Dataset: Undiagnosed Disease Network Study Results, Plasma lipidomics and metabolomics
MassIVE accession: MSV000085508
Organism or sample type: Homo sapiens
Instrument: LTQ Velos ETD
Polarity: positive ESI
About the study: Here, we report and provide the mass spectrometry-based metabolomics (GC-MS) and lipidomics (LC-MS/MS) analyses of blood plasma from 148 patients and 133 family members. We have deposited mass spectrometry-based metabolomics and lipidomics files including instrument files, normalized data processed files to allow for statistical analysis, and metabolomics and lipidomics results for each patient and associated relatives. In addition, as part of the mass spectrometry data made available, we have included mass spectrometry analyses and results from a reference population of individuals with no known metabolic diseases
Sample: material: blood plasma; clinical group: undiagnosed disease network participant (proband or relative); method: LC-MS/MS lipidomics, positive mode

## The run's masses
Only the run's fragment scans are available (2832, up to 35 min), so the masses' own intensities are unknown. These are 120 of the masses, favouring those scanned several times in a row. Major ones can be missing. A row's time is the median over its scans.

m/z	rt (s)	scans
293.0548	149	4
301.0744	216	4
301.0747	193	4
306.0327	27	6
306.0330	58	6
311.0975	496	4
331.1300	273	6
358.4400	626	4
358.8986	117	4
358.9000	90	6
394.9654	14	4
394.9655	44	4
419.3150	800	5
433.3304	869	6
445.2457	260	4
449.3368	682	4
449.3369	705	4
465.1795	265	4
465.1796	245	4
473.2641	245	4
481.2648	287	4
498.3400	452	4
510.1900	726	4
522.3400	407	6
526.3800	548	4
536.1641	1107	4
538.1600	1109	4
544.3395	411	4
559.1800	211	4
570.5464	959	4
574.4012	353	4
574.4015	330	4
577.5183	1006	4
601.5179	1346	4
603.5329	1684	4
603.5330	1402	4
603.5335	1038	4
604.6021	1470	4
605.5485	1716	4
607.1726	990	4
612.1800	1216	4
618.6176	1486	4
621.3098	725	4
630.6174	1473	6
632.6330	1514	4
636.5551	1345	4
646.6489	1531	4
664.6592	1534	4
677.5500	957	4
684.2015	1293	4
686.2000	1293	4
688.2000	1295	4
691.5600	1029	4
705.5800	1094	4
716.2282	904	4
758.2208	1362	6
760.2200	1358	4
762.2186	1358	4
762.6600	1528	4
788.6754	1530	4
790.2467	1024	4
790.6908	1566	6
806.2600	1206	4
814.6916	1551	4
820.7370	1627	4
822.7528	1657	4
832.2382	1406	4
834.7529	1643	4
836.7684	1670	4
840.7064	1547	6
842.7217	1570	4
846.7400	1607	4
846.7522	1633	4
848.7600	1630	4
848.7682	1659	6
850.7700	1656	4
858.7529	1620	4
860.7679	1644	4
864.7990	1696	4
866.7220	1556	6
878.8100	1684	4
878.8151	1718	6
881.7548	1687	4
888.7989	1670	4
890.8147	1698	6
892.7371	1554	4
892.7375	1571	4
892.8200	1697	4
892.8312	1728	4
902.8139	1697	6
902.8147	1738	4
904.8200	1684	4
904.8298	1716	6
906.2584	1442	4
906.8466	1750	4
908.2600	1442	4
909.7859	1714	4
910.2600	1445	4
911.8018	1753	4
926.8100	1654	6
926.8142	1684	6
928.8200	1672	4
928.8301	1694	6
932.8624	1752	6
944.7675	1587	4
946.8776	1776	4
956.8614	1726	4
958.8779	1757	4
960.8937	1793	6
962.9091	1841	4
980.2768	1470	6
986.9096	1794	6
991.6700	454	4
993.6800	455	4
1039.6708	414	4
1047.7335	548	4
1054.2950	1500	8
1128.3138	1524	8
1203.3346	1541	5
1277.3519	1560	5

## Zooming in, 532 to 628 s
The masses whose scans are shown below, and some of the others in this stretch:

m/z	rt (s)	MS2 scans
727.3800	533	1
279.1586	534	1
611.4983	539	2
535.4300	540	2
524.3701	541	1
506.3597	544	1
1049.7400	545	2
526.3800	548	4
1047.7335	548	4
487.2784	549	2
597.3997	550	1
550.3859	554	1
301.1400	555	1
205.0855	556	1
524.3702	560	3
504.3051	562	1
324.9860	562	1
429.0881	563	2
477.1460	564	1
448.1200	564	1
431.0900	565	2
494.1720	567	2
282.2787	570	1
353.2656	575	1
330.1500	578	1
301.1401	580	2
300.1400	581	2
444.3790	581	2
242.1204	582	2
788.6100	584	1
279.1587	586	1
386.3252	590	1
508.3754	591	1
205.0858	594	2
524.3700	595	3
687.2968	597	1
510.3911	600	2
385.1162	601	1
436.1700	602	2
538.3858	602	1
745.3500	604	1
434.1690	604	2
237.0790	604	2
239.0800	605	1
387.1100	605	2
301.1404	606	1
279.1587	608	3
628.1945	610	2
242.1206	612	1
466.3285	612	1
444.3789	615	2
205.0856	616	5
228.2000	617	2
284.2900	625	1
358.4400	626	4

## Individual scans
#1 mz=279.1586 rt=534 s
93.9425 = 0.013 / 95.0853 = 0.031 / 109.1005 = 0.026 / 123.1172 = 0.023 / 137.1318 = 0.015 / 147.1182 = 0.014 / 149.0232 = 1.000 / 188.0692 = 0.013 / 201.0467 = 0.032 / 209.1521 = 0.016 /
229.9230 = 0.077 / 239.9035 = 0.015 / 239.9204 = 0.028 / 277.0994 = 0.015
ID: Likely formula C16H22O4 ([M+H]+, ion C16H23O4+). Class: Benzene and substituted derivatives.
Fragment ions:
149.0232 C8H5O3+

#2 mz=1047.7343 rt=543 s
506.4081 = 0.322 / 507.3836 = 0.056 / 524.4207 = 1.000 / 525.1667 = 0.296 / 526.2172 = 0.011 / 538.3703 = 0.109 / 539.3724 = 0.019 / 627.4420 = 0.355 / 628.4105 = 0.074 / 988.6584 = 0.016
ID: The ion is C52H109N2O14P2+. A better scan would help confirm this. Much of the strong signal is not assigned to this ion.

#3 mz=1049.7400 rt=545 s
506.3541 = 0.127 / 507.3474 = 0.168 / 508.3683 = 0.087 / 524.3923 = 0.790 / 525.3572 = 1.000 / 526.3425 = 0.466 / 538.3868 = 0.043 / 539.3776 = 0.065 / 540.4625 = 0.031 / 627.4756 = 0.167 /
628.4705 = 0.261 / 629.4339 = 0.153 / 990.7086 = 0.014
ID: Ion formula probably C52H109N2O14P2+. What was isolated is the M+2 isotope of that ion.

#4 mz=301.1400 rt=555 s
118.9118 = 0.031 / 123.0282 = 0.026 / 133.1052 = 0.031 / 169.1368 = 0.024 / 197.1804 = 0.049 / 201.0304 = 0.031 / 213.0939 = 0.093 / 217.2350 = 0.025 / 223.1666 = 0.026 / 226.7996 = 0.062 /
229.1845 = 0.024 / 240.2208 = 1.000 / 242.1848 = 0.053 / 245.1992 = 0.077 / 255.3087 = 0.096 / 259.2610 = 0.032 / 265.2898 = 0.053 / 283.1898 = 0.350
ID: Ion formula probably C16H22NaO4+. A better scan would help confirm this. Much of the strong signal is not assigned to this ion.

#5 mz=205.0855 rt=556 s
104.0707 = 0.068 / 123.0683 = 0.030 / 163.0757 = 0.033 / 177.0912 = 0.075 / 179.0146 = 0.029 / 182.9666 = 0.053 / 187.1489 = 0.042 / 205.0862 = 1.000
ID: Ion formula probably C12H13O3+.

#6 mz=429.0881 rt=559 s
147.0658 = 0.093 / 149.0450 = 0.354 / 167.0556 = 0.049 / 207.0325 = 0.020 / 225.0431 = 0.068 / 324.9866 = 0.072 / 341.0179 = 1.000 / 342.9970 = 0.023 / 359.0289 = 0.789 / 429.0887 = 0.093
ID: Likely siloxane background ion.

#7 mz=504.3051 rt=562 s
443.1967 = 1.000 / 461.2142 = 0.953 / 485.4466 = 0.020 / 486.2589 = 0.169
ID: The ion is C23H48NNaO7P+. A better scan would help confirm this. Much of the strong signal is not assigned to this ion.

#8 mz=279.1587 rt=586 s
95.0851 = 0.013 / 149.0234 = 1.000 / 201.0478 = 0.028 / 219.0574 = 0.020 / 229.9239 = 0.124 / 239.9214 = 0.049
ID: Likely formula C16H22O4 ([M+H]+, ion C16H23O4+).
Fragment ions:
149.0234 C8H5O3+

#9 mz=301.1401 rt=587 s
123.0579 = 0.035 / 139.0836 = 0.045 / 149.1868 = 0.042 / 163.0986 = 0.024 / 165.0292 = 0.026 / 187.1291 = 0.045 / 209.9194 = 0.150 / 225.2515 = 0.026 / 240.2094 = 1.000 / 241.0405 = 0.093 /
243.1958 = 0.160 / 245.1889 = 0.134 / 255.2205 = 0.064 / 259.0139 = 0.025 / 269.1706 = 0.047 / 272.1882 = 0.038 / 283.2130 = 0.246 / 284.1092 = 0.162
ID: Ion formula probably C16H22NaO4+. A better scan would help confirm this. Much of the strong signal is not assigned to this ion.

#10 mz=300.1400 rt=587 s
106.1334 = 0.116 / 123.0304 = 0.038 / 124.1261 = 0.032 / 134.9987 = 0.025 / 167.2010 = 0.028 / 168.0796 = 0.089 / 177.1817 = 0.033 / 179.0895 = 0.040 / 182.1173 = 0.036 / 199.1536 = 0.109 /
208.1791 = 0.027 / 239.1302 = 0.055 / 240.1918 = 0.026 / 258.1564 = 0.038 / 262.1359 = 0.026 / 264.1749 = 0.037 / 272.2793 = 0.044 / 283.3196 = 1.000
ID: Ion formula probably C10H18N7O4+. Much of the strong signal is not assigned to this ion.

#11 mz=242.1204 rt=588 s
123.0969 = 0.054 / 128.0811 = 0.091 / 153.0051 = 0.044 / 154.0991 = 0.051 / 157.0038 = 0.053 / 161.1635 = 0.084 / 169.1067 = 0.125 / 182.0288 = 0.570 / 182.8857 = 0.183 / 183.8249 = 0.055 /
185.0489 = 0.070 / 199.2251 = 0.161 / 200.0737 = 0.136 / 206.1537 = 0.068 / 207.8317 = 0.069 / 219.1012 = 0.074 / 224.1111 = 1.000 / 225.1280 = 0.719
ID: Ion formula probably C12H20NO2S+. Much of the strong signal is not assigned to this ion.

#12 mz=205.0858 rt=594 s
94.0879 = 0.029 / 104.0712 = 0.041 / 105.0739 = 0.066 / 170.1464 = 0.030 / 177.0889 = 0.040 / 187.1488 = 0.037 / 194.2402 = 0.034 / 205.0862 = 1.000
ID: Ion formula probably C12H13O3+. A better scan would help confirm this.

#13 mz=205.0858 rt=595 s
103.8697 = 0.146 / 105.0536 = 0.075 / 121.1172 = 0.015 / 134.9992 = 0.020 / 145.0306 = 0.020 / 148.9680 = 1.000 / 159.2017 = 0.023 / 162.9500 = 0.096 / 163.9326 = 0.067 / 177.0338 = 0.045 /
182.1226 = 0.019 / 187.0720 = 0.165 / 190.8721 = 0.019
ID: Ion formula probably C12H13O3+. A better scan would help confirm this. Much of the strong signal is not assigned to this ion.

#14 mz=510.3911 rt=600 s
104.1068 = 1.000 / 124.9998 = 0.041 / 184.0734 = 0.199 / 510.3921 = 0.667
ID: Likely the lipid LPC O-18:0 (C26H56NO6P, [M+H]+).
Fragment ions:
510.3921 precursor
184.0734 C5H15NO4P+
124.9998 C2H6O4P+
104.1068 C5H14NO+

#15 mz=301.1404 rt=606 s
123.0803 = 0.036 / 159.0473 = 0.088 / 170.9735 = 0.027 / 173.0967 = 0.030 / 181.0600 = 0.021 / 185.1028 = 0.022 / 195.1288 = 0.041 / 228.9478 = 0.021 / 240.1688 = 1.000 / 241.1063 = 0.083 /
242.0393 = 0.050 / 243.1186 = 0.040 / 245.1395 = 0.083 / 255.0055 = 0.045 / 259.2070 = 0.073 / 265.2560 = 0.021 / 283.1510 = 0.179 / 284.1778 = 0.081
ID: The ion is C16H22NaO4+. Another ion of the same compound would help confirm this. Much of the strong signal is not assigned to this ion.

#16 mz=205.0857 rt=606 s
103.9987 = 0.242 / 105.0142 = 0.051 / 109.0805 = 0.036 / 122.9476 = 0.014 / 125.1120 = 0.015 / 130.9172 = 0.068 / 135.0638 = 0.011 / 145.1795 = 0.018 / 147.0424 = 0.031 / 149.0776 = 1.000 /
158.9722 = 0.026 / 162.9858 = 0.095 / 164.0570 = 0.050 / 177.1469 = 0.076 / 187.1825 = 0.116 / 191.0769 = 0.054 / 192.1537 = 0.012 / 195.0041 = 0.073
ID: Ion formula probably C12H13O3+. A better scan would help confirm this. Much of the strong signal is not assigned to this ion.

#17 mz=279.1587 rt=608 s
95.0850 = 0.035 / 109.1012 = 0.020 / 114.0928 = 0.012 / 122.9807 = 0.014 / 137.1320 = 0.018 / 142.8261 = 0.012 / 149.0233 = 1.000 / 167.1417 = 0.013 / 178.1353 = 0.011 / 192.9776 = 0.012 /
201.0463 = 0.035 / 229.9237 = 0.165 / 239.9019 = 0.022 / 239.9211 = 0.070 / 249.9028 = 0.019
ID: Likely formula C16H22O4 ([M+H]+, ion C16H23O4+). Class: Benzene and substituted derivatives.
Fragment ions:
149.0233 C8H5O3+

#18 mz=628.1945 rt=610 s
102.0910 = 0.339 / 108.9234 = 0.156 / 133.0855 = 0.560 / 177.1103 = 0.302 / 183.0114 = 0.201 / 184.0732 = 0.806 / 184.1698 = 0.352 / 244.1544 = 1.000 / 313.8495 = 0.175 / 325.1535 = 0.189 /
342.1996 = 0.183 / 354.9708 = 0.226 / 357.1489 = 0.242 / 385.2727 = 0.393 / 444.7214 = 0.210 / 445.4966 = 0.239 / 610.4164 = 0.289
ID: Likely siloxane background ion. A better scan would help confirm this.

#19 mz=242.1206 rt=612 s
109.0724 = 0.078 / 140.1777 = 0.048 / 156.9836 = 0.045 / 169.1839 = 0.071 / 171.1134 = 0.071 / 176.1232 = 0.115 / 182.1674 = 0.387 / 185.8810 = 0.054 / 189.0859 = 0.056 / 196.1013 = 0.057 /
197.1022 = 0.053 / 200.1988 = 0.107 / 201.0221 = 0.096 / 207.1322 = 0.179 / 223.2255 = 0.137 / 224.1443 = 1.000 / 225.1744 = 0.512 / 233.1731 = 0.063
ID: Ion formula probably C12H20NO2S+. A better scan would help confirm this. Much of the strong signal is not assigned to this ion.

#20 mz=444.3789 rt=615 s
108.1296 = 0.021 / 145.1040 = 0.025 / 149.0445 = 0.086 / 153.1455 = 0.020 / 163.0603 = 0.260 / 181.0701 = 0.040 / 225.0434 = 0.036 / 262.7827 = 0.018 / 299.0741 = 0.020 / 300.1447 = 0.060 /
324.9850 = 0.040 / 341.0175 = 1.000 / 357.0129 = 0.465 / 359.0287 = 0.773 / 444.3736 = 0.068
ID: Likely siloxane background ion.

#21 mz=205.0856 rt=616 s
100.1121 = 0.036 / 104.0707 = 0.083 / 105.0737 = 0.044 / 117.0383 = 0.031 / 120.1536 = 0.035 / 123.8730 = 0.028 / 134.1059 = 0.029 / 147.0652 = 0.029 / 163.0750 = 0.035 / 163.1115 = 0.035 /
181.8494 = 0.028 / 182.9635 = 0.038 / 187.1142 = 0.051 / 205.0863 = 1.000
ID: Ion formula probably C12H13O3+. A better scan would help confirm this.

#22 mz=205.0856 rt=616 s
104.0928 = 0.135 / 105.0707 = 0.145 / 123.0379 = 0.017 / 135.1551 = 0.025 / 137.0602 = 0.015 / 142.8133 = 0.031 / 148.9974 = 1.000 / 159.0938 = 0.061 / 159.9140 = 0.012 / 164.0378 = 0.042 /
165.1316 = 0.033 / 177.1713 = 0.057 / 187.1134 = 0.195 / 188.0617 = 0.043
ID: Ion formula probably C12H13O3+. A better scan would help confirm this. Much of the strong signal is not assigned to this ion.

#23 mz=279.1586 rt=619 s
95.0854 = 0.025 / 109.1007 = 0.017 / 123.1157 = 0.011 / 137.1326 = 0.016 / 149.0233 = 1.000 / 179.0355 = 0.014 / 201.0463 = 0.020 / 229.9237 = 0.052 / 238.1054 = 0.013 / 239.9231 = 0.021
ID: Likely formula C16H22O4 ([M+H]+, ion C16H23O4+). Class: Benzene and substituted derivatives.
Fragment ions:
149.0233 C8H5O3+

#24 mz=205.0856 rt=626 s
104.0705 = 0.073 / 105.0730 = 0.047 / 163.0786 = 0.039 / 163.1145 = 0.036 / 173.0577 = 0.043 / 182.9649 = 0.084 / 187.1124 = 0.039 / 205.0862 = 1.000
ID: Ion formula probably C12H13O3+. A better scan would help confirm this.

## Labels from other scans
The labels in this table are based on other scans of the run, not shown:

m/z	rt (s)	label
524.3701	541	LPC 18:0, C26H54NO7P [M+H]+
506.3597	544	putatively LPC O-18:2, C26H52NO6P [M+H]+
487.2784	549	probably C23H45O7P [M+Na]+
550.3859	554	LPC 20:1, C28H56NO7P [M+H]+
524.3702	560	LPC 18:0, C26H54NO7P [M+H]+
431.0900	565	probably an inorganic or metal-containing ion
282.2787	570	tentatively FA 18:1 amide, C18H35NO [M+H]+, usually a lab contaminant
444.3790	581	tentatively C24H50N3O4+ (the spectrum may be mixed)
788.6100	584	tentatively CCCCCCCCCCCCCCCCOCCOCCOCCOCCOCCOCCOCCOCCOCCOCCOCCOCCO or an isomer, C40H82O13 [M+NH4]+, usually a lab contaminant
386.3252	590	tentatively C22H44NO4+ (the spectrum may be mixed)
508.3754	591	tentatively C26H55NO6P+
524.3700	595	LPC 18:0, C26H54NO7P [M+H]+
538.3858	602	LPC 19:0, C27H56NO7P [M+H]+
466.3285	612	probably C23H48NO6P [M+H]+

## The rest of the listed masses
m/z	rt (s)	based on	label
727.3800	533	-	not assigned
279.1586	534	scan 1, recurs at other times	probably C16H22O4 [M+H]+ (perhaps background, or a peak's tail)
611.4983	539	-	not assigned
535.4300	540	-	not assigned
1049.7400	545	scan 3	perhaps an isotope peak of C52H109N2O14P2+
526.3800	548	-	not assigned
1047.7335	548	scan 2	probably C52H109N2O14P2+ (the spectrum may be mixed)
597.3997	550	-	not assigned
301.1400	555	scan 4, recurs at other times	tentatively C16H22NaO4+ (the spectrum may be mixed) (perhaps background, or a peak's tail)
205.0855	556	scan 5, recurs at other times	tentatively C12H13O3+ (perhaps background, or a peak's tail)
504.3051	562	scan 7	probably C23H48NNaO7P+ (the spectrum may be mixed)
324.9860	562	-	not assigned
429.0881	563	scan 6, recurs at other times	probably a siloxane background ion (perhaps background, or a peak's tail)
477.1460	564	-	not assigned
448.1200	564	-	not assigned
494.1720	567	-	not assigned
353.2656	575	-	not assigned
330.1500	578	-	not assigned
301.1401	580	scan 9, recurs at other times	tentatively C16H22NaO4+ (the spectrum may be mixed) (perhaps background, or a peak's tail)
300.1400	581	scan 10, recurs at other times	tentatively C10H18N7O4+ (the spectrum may be mixed) (perhaps background, or a peak's tail)
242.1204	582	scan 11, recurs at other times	tentatively C12H20NO2S+ (the spectrum may be mixed) (perhaps background, or a peak's tail)
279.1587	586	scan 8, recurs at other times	probably C16H22O4 [M+H]+ (perhaps background, or a peak's tail)
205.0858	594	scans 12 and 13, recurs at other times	tentatively C12H13O3+ (perhaps background, or a peak's tail)
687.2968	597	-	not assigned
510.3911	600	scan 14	likely LPC O-18:0, C26H56NO6P [M+H]+
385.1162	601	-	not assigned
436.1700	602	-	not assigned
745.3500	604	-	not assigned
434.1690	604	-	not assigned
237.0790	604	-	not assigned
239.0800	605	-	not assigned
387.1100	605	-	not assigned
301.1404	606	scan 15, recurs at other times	probably C16H22NaO4+ (the spectrum may be mixed) (perhaps background, or a peak's tail)
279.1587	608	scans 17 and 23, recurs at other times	probably C16H22O4 [M+H]+ (perhaps background, or a peak's tail)
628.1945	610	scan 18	probably a siloxane background ion
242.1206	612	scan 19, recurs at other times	tentatively C12H20NO2S+ (the spectrum may be mixed) (perhaps background, or a peak's tail)
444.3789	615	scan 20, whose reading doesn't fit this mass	not assigned
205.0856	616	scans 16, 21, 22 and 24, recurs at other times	tentatively C12H13O3+ (the spectrum may be mixed) (perhaps background, or a peak's tail)
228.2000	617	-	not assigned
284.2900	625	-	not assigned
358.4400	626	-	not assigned